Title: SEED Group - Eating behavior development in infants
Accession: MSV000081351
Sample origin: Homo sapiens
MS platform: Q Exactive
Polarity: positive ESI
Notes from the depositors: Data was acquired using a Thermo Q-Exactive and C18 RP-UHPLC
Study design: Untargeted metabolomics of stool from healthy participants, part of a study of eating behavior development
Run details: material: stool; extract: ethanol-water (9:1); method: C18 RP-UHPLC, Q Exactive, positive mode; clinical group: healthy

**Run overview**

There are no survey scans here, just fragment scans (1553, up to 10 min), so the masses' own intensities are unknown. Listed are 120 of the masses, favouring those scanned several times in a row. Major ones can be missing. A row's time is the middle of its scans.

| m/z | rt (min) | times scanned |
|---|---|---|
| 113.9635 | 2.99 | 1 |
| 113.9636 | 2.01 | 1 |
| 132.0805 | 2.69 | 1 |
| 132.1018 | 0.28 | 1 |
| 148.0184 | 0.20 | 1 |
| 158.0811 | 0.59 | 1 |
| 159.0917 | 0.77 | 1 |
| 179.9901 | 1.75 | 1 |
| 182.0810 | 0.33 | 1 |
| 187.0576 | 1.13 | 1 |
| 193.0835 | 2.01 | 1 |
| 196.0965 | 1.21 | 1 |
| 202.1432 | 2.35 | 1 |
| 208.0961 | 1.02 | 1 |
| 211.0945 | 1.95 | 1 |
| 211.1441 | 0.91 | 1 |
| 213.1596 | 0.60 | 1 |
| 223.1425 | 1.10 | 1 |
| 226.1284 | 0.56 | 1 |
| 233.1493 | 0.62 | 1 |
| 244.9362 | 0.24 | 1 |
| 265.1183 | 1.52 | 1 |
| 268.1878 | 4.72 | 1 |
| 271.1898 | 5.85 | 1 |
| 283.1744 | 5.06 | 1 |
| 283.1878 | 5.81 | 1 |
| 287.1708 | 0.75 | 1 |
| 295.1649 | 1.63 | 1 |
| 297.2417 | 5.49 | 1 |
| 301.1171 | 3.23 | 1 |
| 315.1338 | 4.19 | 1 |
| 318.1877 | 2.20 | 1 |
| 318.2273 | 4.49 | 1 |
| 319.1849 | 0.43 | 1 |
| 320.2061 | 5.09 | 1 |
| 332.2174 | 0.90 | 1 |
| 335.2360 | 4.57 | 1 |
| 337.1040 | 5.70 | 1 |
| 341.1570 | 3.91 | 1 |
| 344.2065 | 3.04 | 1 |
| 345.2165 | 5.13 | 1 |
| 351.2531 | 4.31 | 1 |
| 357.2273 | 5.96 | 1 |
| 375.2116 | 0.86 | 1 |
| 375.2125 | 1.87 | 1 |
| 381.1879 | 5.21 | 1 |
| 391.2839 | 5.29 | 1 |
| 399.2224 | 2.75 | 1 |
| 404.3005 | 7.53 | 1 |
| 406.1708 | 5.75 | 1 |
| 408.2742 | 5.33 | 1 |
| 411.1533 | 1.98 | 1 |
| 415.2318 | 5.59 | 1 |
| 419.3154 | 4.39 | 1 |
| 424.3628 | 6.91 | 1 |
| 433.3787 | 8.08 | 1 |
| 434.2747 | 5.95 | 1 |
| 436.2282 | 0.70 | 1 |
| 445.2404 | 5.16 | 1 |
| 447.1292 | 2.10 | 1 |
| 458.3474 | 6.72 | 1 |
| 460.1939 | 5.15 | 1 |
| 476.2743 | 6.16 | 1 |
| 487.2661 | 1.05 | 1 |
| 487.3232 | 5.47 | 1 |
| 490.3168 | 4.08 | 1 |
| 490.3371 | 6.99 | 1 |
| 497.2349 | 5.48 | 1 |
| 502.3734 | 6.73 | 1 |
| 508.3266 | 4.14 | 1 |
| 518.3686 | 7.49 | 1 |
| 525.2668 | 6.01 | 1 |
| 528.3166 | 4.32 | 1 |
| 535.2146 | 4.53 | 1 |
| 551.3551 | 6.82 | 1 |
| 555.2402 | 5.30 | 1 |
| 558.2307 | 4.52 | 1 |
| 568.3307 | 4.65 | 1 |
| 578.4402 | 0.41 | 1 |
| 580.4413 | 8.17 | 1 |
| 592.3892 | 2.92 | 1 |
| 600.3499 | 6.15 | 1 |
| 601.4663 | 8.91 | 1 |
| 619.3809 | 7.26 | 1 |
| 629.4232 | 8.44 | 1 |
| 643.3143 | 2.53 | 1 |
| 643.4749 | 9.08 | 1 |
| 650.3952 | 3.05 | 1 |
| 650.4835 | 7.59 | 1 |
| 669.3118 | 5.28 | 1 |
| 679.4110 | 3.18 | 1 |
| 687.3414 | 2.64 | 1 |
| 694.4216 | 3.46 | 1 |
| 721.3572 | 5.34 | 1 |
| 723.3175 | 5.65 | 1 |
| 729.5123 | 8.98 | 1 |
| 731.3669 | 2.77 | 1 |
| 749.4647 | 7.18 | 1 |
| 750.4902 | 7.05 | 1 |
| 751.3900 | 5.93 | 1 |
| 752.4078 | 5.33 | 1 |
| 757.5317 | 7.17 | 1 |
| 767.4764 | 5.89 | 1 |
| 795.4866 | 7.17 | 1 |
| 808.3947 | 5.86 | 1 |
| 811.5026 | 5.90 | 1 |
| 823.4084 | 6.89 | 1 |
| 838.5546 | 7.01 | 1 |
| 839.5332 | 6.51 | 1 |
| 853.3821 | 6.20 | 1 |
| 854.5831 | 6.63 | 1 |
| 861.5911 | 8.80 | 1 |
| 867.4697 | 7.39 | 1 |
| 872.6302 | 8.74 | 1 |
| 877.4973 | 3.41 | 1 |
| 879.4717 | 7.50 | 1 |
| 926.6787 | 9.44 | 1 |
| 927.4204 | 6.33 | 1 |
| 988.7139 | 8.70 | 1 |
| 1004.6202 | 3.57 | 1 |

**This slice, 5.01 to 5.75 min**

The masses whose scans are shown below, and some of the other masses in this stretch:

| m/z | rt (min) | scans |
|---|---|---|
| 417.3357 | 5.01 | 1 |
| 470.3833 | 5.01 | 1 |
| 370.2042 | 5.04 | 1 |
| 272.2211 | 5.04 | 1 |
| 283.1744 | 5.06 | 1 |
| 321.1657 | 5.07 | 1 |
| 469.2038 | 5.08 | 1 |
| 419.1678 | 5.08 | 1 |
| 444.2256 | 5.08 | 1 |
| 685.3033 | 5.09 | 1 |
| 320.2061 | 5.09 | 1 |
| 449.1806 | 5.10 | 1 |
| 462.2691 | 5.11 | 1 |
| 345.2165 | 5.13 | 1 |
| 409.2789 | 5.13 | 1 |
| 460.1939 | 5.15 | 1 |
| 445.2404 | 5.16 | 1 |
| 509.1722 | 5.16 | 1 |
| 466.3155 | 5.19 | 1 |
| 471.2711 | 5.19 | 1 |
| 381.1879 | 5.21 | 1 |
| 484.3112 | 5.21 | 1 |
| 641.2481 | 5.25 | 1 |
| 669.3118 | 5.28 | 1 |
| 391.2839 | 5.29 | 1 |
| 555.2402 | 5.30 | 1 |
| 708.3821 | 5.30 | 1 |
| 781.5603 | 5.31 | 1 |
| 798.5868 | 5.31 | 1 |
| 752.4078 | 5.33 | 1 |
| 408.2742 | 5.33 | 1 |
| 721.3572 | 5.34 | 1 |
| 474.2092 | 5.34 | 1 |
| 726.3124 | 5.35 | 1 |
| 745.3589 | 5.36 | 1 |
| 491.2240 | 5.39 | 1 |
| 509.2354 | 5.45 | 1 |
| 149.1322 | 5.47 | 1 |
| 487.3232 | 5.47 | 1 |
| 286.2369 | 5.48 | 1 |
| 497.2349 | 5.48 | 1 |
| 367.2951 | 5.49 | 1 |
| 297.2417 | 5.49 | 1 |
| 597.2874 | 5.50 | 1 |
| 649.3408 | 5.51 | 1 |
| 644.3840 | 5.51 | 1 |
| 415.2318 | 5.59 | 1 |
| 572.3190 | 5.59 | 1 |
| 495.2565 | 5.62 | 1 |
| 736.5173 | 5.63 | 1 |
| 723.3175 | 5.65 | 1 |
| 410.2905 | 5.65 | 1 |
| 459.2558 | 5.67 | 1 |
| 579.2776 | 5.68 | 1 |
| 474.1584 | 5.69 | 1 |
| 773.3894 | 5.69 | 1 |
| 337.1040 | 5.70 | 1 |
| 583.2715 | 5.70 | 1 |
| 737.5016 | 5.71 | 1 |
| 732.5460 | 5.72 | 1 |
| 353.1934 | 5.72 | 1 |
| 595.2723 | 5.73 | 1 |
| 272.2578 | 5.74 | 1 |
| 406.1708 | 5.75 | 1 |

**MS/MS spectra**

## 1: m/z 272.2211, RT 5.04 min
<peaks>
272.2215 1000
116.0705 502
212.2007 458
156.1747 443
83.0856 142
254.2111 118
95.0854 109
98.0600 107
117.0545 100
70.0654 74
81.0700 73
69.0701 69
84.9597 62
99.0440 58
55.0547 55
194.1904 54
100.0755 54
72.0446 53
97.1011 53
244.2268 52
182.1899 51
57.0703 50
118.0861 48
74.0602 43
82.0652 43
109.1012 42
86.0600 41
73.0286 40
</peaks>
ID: The ion is C15H30NO3+. Confidence 0.95.
Peak formulas, by exact mass: 55.0547: C4H7+ | 57.0703: C4H9+ | 69.0701: C5H9+ | 70.0654: C4H8N+ | 72.0446: C3H6NO+ | 73.0286: C3H5O2+ | 74.0602: C3H8NO+ | 81.0700: C6H9+ | 82.0652: C5H8N+ | 83.0856: C6H11+ | 86.0600: C4H8NO+ | 95.0854: C7H11+ | 97.1011: C7H13+ | 98.0600: C5H8NO+ | 99.0440: C5H7O2+ | 100.0755: C5H10NO+ | 109.1012: C8H13+ | 116.0705: C5H10NO2+ | 117.0545: C5H9O3+ | 118.0861: C5H12NO2+ | 156.1747: C10H22N+ | 182.1899: C12H24N+ (C3H6O3 lost) | 194.1904: C13H24N+ (C2H6O3 lost) | 212.2007: C13H26NO+ (C2H4O2 lost) | 244.2268: C14H30NO2+ (CO lost) | 254.2111: C15H28NO2+ (H2O lost) | 272.2215: C15H30NO3+ precursor

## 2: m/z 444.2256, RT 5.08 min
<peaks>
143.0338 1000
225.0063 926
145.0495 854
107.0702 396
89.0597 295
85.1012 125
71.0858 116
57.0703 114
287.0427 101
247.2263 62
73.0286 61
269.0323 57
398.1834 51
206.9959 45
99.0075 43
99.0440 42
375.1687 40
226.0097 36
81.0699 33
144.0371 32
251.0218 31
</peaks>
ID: C18H38NO9S+; most likely C18H34O9S as [M+NH4]+. No structure assigned. Confidence 0.97. Likely class: Fatty Acyls.
Ranked candidates for C18H34O9S [M+NH4]+: 0.08 CCCCCCCCCCOCCOCCOC(=O)CC(C(=O)O)S(=O)(=O)O (in silico) | 0.05 CCCCCCCCCCOCCOCCOC(=O)C(CC(=O)O)S(=O)(=O)O (in silico) | 0.87 other
Peak formulas, by exact mass: 57.0703: C4H9+ | 71.0858: C5H11+ | 73.0286: C3H5O2+ | 85.1012: C6H13+ | 89.0597: C4H9O2+ | 99.0075: C4H3O3+ | 99.0440: C5H7O2+ | 107.0702: C4H11O3+ | 143.0338: C6H7O4+ | 145.0495: C6H9O4+ | 206.9959: C6H7O6S+ | 225.0063: C6H9O7S+ | 247.2263: C14H31O3+ | 287.0427: C8H15O9S+ | 398.1834: C16H32NO8S+ (C2H6O lost)

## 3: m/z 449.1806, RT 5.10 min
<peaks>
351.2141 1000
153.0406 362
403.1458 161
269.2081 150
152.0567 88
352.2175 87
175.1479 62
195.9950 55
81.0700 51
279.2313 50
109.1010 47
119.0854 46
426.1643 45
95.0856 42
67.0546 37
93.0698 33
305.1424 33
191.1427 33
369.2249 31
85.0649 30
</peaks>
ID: Comes out with scan 2, and the two masses fit one molecule, C18H34O9S, as [M+NH4]+ there and [M+Na]+ here. That would make the ion C18H34NaO9S+.
Peak formulas, by exact mass: 81.0700: C6H9+ | 95.0856: C7H11+ | 109.1010: C8H13+ | 119.0854: C9H11+ | 175.1479: C13H19+ | 269.2081: C14H30NaO3+ | 351.2141: C18H32NaO5+ (H2O4S lost)

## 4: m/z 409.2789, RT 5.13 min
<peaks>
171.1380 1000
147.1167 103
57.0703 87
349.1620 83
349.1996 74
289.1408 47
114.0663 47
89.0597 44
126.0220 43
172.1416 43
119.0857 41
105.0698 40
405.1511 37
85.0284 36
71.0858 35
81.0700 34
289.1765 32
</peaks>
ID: C20H41O8+; most likely C20H40O8 as [M+H]+. No structure assigned. Confidence 0.93. Likely class: Fatty Acyls.
Ranked candidates for C20H40O8 [M+H]+: 0.22 CCCCC(CC)C(=O)OCCOCCOCCOCCOCCOCCO | 0.09 CCCCCCCC(=O)OCCOCCOCCOCCOCCOCCO | 0.69 other
Peak formulas, by exact mass: 57.0703: C4H9+ | 89.0597: C4H9O2+ | 105.0698: C8H9+ | 119.0857: C9H11+ | 147.1167: C11H15+ | 171.1380: C10H19O2+

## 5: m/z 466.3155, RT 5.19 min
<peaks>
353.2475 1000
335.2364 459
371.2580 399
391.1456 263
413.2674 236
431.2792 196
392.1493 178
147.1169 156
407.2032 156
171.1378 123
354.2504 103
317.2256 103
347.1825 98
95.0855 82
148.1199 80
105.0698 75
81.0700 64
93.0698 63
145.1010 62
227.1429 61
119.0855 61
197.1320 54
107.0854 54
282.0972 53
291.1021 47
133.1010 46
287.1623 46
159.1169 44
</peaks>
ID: C26H44NO6+; most likely C26H40O6 as [M+NH4]+. No structure assigned. Confidence 0.97. Likely class: Steroids and steroid derivatives.
Ranked candidates for C26H40O6 [M+NH4]+: 0.09 CC(=O)OC1CC2CC(O)CCC2(C)C2CC(=O)C3(C)C(C(C)CCC(=O)O)CCC3C12 | 0.06 CC(CCC(=O)OCCO)C1CCC2C3C(=O)CC4CC(O)CCC4(C)C3CC(=O)C12C | 0.85 other
Peak formulas, by exact mass: 81.0700: C6H9+ | 93.0698: C7H9+ | 95.0855: C7H11+ | 105.0698: C8H9+ | 107.0854: C8H11+ | 119.0855: C9H11+ | 145.1010: C11H13+ | 147.1169: C11H15+ | 159.1169: C12H15+ | 171.1378: C10H19O2+ | 197.1320: C15H17+ | 227.1429: C16H19O+ | 282.0972: C13H16NO6+ | 317.2256: C24H29+ | 335.2364: C24H31O+ | 353.2475: C24H33O2+ | 371.2580: C24H35O3+ | 413.2674: C26H37O4+ (2 H2O + NH3 lost) | 431.2792: C26H39O5+ (H2O + NH3 lost)

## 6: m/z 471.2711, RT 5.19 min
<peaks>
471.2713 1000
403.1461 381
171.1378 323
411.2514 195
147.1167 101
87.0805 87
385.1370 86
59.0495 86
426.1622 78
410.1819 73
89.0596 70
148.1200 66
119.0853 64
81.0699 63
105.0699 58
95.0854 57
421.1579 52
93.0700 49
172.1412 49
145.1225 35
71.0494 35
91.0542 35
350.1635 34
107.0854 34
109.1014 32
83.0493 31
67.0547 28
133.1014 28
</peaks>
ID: Appears at about the same time as scan 5, and together they fit one molecule, C26H40O6, as [M+NH4]+ there and [M+Na]+ here. That would make the ion C26H40NaO6+.
Peak formulas, by exact mass: 59.0495: C3H7O+ | 67.0547: C5H7+ | 71.0494: C4H7O+ | 81.0699: C6H9+ | 83.0493: C5H7O+ | 87.0805: C5H11O+ | 91.0542: C7H7+ | 93.0700: C7H9+ | 95.0854: C7H11+ | 105.0699: C8H9+ | 107.0854: C8H11+ | 109.1014: C8H13+ | 119.0853: C9H11+ | 145.1225: C8H17O2+ | 147.1167: C11H15+ | 171.1378: C10H19O2+ | 411.2514: C24H36NaO4+ (C2H4O2 lost) | 471.2713: C26H40NaO6+ precursor

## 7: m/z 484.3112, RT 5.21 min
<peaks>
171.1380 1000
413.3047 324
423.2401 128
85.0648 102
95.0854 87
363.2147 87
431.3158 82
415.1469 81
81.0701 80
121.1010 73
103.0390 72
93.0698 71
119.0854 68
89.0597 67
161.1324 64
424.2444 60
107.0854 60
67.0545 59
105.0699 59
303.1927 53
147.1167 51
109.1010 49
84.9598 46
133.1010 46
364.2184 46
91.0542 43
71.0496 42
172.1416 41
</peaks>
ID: C22H46NO10+; most likely C22H42O10 as [M+NH4]+. No structure assigned. This ion alone may not settle the call. Confidence 0.87.
Peak formulas, by exact mass: 67.0545: C5H7+ | 71.0496: C4H7O+ | 81.0701: C6H9+ | 85.0648: C5H9O+ | 89.0597: C4H9O2+ | 91.0542: C7H7+ | 93.0698: C7H9+ | 95.0854: C7H11+ | 103.0390: C4H7O3+ | 105.0699: C8H9+ | 107.0854: C8H11+ | 109.1010: C8H13+ | 119.0854: C9H11+ | 121.1010: C9H13+ | 147.1167: C11H15+ | 161.1324: C12H17+ | 171.1380: C10H19O2+

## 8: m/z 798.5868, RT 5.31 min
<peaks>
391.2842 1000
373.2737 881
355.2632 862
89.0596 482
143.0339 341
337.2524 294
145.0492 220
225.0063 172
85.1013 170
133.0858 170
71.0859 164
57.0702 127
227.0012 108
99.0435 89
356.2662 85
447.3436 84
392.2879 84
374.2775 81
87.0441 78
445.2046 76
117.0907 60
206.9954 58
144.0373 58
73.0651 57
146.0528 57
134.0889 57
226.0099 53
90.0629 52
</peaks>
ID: The ion is C48H80NO8+. This ion alone may not settle the call. Confidence 0.92.
Peak formulas, by exact mass: 57.0702: C4H9+ | 71.0859: C5H11+ | 73.0651: C4H9O+ | 85.1013: C6H13+ | 87.0441: C4H7O2+ | 99.0435: C5H7O2+ | 117.0907: C6H13O2+ | 143.0339: C6H7O4+ | 145.0492: C6H9O4+ | 337.2524: C24H33O+ | 355.2632: C24H35O2+ | 373.2737: C24H37O3+ | 391.2842: C24H39O4+

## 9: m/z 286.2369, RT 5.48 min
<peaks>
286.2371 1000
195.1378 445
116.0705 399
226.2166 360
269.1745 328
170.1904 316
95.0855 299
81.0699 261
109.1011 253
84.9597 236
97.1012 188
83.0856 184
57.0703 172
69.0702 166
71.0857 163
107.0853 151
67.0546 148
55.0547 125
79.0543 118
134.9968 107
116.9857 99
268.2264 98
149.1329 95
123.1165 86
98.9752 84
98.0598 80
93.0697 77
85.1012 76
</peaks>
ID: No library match. Ranked ion formulas (unconfirmed): C16H32NO3+ 0.89. Top candidate: [M+H]+ of C16H31NO3. Assuming C16H32NO3+: assigned product ions: 268.2264 C16H30NO2+, 226.2166 C14H28NO+, 170.1904 C11H24N+, 149.1329 C11H17+, 123.1165 C9H15+, 116.0705 C5H10NO2+, 109.1011 C8H13+, 107.0853 C8H11+, 98.0598 C5H8NO+, 97.1012 C7H13+, 95.0855 C7H11+, 93.0697 C7H9+, 85.1012 C6H13+, 83.0856 C6H11+, 81.0699 C6H9+, 79.0543 C6H7+, 71.0857 C5H11+, 69.0702 C5H9+, 67.0546 C5H7+, 57.0703 C4H9+, 55.0547 C4H7+. Neutral losses: H2O to 268.2264, C2H4O2 to 226.2166.

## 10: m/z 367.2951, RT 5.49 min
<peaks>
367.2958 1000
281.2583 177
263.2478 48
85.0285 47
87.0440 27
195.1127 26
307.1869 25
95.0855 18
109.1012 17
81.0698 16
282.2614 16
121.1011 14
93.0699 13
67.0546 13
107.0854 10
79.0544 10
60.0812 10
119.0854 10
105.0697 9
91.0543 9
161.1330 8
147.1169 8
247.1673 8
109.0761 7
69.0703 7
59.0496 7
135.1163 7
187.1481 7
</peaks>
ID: Tentative composition C21H39N2O3+. Confidence 0.80.
Peak formulas, by exact mass: 60.0812: C3H10N+ | 67.0546: C5H7+ | 69.0703: C5H9+ | 79.0544: C6H7+ | 81.0698: C6H9+ | 85.0285: C4H5O2+ | 87.0440: C4H7O2+ | 91.0543: C7H7+ | 93.0699: C7H9+ | 95.0855: C7H11+ | 105.0697: C8H9+ | 107.0854: C8H11+ | 109.0761: C6H9N2+ | 109.1012: C8H13+ | 119.0854: C9H11+ | 121.1011: C9H13+ | 147.1169: C11H15+ | 161.1330: C12H17+ | 195.1127: C10H15N2O2+ | 263.2478: C17H31N2+ | 281.2583: C17H33N2O+ (C4H6O2 lost) | 367.2958: C21H39N2O3+ precursor

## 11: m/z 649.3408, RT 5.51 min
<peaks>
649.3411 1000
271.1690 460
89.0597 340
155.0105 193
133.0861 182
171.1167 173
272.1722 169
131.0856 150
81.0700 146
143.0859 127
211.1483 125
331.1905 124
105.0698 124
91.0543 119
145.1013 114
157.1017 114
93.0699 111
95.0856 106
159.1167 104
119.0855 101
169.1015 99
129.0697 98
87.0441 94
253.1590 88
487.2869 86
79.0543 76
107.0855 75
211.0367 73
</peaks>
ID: Tentative composition C29H54NaO14+.
Peak formulas, by exact mass: 79.0543: C6H7+ | 81.0700: C6H9+ | 87.0441: C4H7O2+ | 89.0597: C4H9O2+ | 91.0543: C7H7+ | 93.0699: C7H9+ | 95.0856: C7H11+ | 105.0698: C8H9+ | 107.0855: C8H11+ | 119.0855: C9H11+ | 129.0697: C10H9+ | 131.0856: C10H11+ | 143.0859: C11H11+ | 145.1013: C11H13+ | 157.1017: C12H13+ | 159.1167: C12H15+ | 169.1015: C13H13+ | 171.1167: C13H15+ | 211.1483: C16H19+ | 253.1590: C18H21O+ | 271.1690: C18H23O2+ | 331.1905: C20H27O4+ | 487.2869: C23H44NaO9+ | 649.3411: C29H54NaO14+ precursor

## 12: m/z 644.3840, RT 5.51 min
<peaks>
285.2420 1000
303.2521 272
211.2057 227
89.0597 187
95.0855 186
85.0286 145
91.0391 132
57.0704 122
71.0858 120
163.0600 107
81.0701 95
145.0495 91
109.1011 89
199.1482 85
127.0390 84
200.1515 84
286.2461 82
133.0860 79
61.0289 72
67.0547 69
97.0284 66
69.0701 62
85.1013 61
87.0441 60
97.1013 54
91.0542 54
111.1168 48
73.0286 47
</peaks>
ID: Tentative composition C29H58NO14+.
Peak formulas, by exact mass: 57.0704: C4H9+ | 61.0289: C2H5O2+ | 67.0547: C5H7+ | 69.0701: C5H9+ | 71.0858: C5H11+ | 73.0286: C3H5O2+ | 81.0701: C6H9+ | 85.0286: C4H5O2+ | 85.1013: C6H13+ | 87.0441: C4H7O2+ | 89.0597: C4H9O2+ | 91.0391: C3H7O3+ | 91.0542: C7H7+ | 95.0855: C7H11+ | 97.0284: C5H5O2+ | 97.1013: C7H13+ | 109.1011: C8H13+ | 111.1168: C8H15+ | 127.0390: C6H7O3+ | 145.0495: C6H9O4+ | 163.0600: C6H11O5+ | 199.1482: C15H19+ | 211.2057: C14H27O+ | 285.2420: C17H33O3+ | 303.2521: C17H35O4+

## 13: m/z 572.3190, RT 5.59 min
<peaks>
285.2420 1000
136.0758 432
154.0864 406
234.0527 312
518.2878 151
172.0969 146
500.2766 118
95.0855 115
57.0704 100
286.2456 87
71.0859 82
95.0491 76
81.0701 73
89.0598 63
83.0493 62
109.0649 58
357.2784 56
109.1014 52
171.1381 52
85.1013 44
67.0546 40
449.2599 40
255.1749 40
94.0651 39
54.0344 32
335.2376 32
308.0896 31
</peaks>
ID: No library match. Ranked ion formulas (unconfirmed): C25H51NO11P+ 0.40; C30H47NNaO8+ 0.13; C32H46NO8+ 0.09. Neutral losses: 3 H2O to 518.2878. Fragments with one fitting formula: 172.0969 C8H14NO3+, 171.1381 C10H19O2+, 154.0864 C8H12NO2+, 136.0758 C8H10NO+, 109.1014 C8H13+, 109.0649 C7H9O+, 95.0855 C7H11+, 95.0491 C6H7O+, 89.0598 C4H9O2+, 83.0493 C5H7O+, 81.0701 C6H9+, 71.0859 C5H11+, 57.0704 C4H9+.

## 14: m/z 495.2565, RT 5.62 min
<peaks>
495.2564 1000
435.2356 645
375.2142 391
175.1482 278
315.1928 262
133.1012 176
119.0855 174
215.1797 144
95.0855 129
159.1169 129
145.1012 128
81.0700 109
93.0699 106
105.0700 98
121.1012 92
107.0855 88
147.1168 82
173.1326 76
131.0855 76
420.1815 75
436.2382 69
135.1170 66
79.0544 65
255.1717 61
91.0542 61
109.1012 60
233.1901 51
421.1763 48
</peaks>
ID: C24H40NaO9+; most likely C24H40O9 as [M+Na]+. No structure assigned. Confidence 0.78.
Peak formulas, by exact mass: 79.0544: C6H7+ | 81.0700: C6H9+ | 91.0542: C7H7+ | 93.0699: C7H9+ | 95.0855: C7H11+ | 105.0700: C8H9+ | 107.0855: C8H11+ | 109.1012: C8H13+ | 119.0855: C9H11+ | 121.1012: C9H13+ | 131.0855: C10H11+ | 135.1170: C10H15+ | 145.1012: C11H13+ | 147.1168: C11H15+ | 159.1169: C12H15+ | 173.1326: C13H17+ | 175.1482: C13H19+ | 215.1797: C16H23+ | 233.1901: C16H25O+ | 255.1717: C16H24NaO+ | 315.1928: C18H28NaO3+ | 375.2142: C20H32NaO5+ | 435.2356: C22H36NaO7+ (C2H4O2 lost) | 495.2564: C24H40NaO9+ precursor

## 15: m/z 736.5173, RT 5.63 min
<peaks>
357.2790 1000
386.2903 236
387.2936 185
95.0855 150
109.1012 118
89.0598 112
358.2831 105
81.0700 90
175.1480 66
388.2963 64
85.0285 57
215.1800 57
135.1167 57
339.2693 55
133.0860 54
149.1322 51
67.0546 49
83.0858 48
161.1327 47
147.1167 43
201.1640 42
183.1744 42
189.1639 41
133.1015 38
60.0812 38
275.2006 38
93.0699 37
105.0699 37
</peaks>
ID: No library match. No formula scored well. Fragments with one fitting formula: 149.1322 C11H17+, 135.1167 C10H15+, 109.1012 C8H13+, 95.0855 C7H11+, 89.0598 C4H9O2+, 85.0285 C4H5O2+, 81.0700 C6H9+.

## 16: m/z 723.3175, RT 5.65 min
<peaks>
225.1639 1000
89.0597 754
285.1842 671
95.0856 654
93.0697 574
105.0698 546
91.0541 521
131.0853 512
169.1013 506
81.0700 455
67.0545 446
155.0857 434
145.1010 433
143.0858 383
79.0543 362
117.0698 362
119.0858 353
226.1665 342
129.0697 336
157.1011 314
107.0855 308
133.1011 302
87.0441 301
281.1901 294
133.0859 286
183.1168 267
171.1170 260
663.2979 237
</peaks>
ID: Tentative composition C34H52NaO15+. This ion alone may not settle the call. Confidence 0.67.
Peak formulas, by exact mass: 67.0545: C5H7+ | 79.0543: C6H7+ | 81.0700: C6H9+ | 87.0441: C4H7O2+ | 89.0597: C4H9O2+ | 91.0541: C7H7+ | 93.0697: C7H9+ | 95.0856: C7H11+ | 105.0698: C8H9+ | 107.0855: C8H11+ | 117.0698: C9H9+ | 119.0858: C9H11+ | 129.0697: C10H9+ | 131.0853: C10H11+ | 143.0858: C11H11+ | 145.1010: C11H13+ | 155.0857: C12H11+ | 157.1011: C12H13+ | 169.1013: C13H13+ | 171.1170: C13H15+ | 183.1168: C14H15+ | 225.1639: C17H21+ | 281.1901: C20H25O+ | 285.1842: C19H25O2+ | 663.2979: C32H48NaO13+ (C2H4O2 lost)

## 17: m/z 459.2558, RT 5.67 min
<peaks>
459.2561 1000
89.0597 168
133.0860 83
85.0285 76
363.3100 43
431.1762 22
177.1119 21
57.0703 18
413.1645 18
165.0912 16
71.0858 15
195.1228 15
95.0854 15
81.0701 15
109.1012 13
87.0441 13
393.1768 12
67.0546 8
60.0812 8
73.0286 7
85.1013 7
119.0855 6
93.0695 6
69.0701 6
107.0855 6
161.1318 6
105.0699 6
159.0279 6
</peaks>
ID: C21H40NaO9+; most likely C21H40O9 as [M+Na]+. No structure assigned. This ion alone may not settle the call. Confidence 0.84.
Peak formulas, by exact mass: 57.0703: C4H9+ | 67.0546: C5H7+ | 71.0858: C5H11+ | 73.0286: C3H5O2+ | 81.0701: C6H9+ | 85.0285: C4H5O2+ | 85.1013: C6H13+ | 87.0441: C4H7O2+ | 89.0597: C4H9O2+ | 95.0854: C7H11+ | 109.1012: C8H13+ | 165.0912: C10H13O2+ | 177.1119: C8H17O4+ | 195.1228: C8H19O5+ | 459.2561: C21H40NaO9+ precursor

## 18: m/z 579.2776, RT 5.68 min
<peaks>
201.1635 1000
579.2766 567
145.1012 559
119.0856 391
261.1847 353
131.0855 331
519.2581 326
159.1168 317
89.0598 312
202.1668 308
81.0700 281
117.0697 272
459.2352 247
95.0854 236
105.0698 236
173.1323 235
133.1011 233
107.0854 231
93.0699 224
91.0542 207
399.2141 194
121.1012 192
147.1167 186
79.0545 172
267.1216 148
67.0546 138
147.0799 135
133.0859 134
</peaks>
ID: Tentative composition C28H44NaO11+. Confidence 0.59.
Peak formulas, by exact mass: 67.0546: C5H7+ | 79.0545: C6H7+ | 81.0700: C6H9+ | 89.0598: C4H9O2+ | 91.0542: C7H7+ | 93.0699: C7H9+ | 95.0854: C7H11+ | 105.0698: C8H9+ | 107.0854: C8H11+ | 117.0697: C9H9+ | 119.0856: C9H11+ | 121.1012: C9H13+ | 131.0855: C10H11+ | 145.1012: C11H13+ | 147.0799: C10H11O+ | 147.1167: C11H15+ | 159.1168: C12H15+ | 173.1323: C13H17+ | 201.1635: C15H21+ | 261.1847: C17H25O2+ | 267.1216: C14H19O5+ | 399.2141: C22H32NaO5+ | 459.2352: C24H36NaO7+ | 579.2766: C28H44NaO11+ precursor

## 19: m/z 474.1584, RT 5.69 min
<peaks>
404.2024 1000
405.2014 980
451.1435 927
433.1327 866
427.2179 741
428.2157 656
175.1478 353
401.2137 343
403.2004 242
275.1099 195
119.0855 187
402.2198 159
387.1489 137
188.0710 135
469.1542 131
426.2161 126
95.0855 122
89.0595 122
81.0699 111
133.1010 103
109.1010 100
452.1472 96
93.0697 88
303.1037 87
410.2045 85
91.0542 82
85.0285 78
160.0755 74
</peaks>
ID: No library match. No formula scored well. Fragments with one fitting formula: 119.0855 C9H11+, 109.1010 C8H13+, 95.0855 C7H11+, 93.0697 C7H9+, 91.0542 C7H7+, 89.0595 C4H9O2+, 85.0285 C4H5O2+, 81.0699 C6H9+.

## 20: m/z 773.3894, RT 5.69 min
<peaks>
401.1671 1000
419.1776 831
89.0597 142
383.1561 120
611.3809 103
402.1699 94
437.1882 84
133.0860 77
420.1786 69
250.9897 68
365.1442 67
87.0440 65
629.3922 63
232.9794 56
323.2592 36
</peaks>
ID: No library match. No formula scored well. Fragments with one fitting formula: 89.0597 C4H9O2+, 87.0440 C4H7O2+.

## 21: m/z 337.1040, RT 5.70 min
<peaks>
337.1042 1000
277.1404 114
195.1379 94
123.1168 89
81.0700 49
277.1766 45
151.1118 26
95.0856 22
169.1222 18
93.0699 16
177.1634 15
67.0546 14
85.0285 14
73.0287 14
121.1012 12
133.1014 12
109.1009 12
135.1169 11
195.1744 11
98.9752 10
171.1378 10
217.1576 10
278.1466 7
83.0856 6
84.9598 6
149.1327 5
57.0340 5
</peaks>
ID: The ion is C18H18NaO5+. This ion alone may not settle the call.

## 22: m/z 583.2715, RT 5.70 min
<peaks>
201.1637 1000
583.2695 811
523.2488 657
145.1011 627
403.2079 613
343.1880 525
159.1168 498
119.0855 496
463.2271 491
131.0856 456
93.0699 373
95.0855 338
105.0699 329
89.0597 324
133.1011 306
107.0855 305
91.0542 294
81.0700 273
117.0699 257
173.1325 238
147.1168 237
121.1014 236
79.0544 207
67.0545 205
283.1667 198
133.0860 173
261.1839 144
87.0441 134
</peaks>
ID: C27H44NaO12+; most likely C27H44O12 as [M+Na]+. No structure assigned. This ion alone may not settle the call. Confidence 0.77.
Peak formulas, by exact mass: 67.0545: C5H7+ | 79.0544: C6H7+ | 81.0700: C6H9+ | 87.0441: C4H7O2+ | 89.0597: C4H9O2+ | 91.0542: C7H7+ | 93.0699: C7H9+ | 95.0855: C7H11+ | 105.0699: C8H9+ | 107.0855: C8H11+ | 117.0699: C9H9+ | 119.0855: C9H11+ | 121.1014: C9H13+ | 131.0856: C10H11+ | 145.1011: C11H13+ | 147.1168: C11H15+ | 159.1168: C12H15+ | 173.1325: C13H17+ | 201.1637: C15H21+ | 261.1839: C17H25O2+ | 283.1667: C17H24NaO2+ | 343.1880: C19H28NaO4+ | 403.2079: C21H32NaO6+ | 583.2695: C27H44NaO12+ precursor

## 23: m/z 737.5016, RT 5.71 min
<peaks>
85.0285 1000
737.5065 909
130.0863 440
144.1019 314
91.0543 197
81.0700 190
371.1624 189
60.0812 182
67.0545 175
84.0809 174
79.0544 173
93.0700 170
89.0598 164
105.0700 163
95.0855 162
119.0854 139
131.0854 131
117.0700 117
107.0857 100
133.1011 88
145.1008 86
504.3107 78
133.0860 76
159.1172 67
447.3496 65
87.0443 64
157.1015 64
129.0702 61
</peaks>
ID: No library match. No formula scored well. Fragments with one fitting formula: 159.1172 C12H15+, 157.1015 C12H13+, 145.1008 C11H13+, 144.1019 C7H14NO2+, 131.0854 C10H11+, 130.0863 C6H12NO2+, 129.0702 C10H9+, 119.0854 C9H11+, 117.0700 C9H9+, 107.0857 C8H11+, 105.0700 C8H9+, 95.0855 C7H11+, 93.0700 C7H9+, 91.0543 C7H7+, 89.0598 C4H9O2+, 87.0443 C4H7O2+, 85.0285 C4H5O2+, 84.0809 C5H10N+, 81.0700 C6H9+, 79.0544 C6H7+, 67.0545 C5H7+, 60.0812 C3H10N+.

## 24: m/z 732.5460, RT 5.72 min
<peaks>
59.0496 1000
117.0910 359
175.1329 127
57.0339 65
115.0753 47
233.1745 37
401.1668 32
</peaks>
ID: PPG (12), CC(O)COC(C)COC(C)COC(C)COC(C)COC(C)COC(C)COC(C)COC(C)COC(C)COC(C)COC(C)CO; C36H74O13, [M+NH4]+. No standard was run. Confidence 0.95.
Ranked candidates for C36H74O13 [M+NH4]+: 0.95 PPG (12), CC(O)COC(C)COC(C)COC(C)COC(C)COC(C)COC(C)COC(C)COC(C)COC(C)COC(C)COC(C)CO | 0.05 other
Peak formulas, by exact mass: 57.0339: C3H5O+ | 59.0496: C3H7O+ | 115.0753: C6H11O2+ | 117.0910: C6H13O2+ | 175.1329: C9H19O3+

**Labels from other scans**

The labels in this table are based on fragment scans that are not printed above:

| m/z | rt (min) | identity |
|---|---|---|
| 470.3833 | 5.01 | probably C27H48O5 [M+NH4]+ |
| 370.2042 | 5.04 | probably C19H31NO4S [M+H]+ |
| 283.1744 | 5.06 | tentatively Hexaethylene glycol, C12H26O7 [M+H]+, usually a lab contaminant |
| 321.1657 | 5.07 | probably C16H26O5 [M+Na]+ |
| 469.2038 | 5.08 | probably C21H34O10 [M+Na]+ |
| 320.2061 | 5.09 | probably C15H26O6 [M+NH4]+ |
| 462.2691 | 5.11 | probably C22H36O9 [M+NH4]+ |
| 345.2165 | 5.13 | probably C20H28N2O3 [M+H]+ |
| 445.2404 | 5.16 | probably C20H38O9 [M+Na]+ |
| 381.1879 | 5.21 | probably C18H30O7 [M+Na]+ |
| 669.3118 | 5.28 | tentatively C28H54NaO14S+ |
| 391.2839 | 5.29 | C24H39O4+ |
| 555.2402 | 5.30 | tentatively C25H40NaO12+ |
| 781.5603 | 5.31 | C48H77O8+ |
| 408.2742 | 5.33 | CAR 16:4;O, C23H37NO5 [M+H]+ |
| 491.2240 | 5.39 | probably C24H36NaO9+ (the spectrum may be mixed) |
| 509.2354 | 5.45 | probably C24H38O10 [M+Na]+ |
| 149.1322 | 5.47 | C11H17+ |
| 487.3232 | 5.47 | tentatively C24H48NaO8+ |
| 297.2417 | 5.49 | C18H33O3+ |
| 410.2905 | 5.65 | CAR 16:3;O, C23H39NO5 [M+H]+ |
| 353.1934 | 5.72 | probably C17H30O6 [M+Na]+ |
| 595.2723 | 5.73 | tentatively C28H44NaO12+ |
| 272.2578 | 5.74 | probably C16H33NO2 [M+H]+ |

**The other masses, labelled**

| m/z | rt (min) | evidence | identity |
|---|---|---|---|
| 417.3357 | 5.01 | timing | probably [M+H-2H2O]+ of the molecule that gives 470.3833 (C27H48O5) |
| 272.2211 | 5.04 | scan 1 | C15H30NO3+ |
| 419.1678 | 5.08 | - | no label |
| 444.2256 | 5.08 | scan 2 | probably C18H34O9S [M+NH4]+, in a PEG-type series, so probably a contaminant |
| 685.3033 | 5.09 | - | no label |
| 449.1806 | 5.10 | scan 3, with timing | probably [M+Na]+ of the molecule that gives 444.2256 (C18H34O9S), in a PEG-type series, so probably a contaminant |
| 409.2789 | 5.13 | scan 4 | probably C20H40O8 [M+H]+ |
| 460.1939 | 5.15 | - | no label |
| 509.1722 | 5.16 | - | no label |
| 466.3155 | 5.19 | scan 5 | probably C26H40O6 [M+NH4]+ |
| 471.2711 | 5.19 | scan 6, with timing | probably [M+Na]+ of the molecule that gives 466.3155 (C26H40O6) |
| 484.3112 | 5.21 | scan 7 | probably C22H42O10 [M+NH4]+ |
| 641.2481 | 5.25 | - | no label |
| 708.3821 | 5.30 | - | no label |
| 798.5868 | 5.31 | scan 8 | probably C48H80NO8+ |
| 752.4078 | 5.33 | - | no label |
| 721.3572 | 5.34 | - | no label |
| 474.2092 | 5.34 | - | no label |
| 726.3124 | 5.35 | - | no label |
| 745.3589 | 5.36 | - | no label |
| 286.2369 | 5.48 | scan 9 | no label |
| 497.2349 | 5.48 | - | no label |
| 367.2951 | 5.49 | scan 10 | tentatively C21H39N2O3+ |
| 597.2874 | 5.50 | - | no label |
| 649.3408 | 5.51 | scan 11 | tentatively C29H54NaO14+ |
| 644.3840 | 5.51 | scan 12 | tentatively C29H58NO14+ |
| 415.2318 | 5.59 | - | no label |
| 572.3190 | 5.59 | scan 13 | no label |
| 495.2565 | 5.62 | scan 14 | probably C24H40O9 [M+Na]+ |
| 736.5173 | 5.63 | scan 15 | no label |
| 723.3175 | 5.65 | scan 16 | tentatively C34H52NaO15+ |
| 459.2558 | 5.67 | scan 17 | probably C21H40O9 [M+Na]+ |
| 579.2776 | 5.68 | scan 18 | tentatively C28H44NaO11+ |
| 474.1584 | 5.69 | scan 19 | no label |
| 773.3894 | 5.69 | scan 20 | no label |
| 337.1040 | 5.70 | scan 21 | probably C18H18NaO5+ |
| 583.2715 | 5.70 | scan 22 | probably C27H44O12 [M+Na]+ |
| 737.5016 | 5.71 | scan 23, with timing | probably [M+Na]+ of the molecule that gives 732.5460 (PPG (12)), usually a lab contaminant |
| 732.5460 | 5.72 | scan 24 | PPG (12), C36H74O13 [M+NH4]+, usually a lab contaminant |
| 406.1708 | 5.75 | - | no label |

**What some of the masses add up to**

- At 5.01 min, 2 masses probably come from one molecule, C27H48O5: 470.3833 [M+NH4]+ and 417.3357 [M+H-2H2O]+.
- At 5.08 min, 2 masses probably come from one molecule, C18H34O9S, in a PEG-type series, so probably a contaminant: 444.2256 [M+NH4]+ and 449.1806 [M+Na]+.
- At 5.19 min, 2 masses probably come from one molecule, C26H40O6: 466.3155 [M+NH4]+ and 471.2711 [M+Na]+.
- At 5.72 min, 2 masses probably come from one molecule, PPG (12) (C36H74O13), usually a lab contaminant: 732.5460 [M+NH4]+ and 737.5016 [M+Na]+.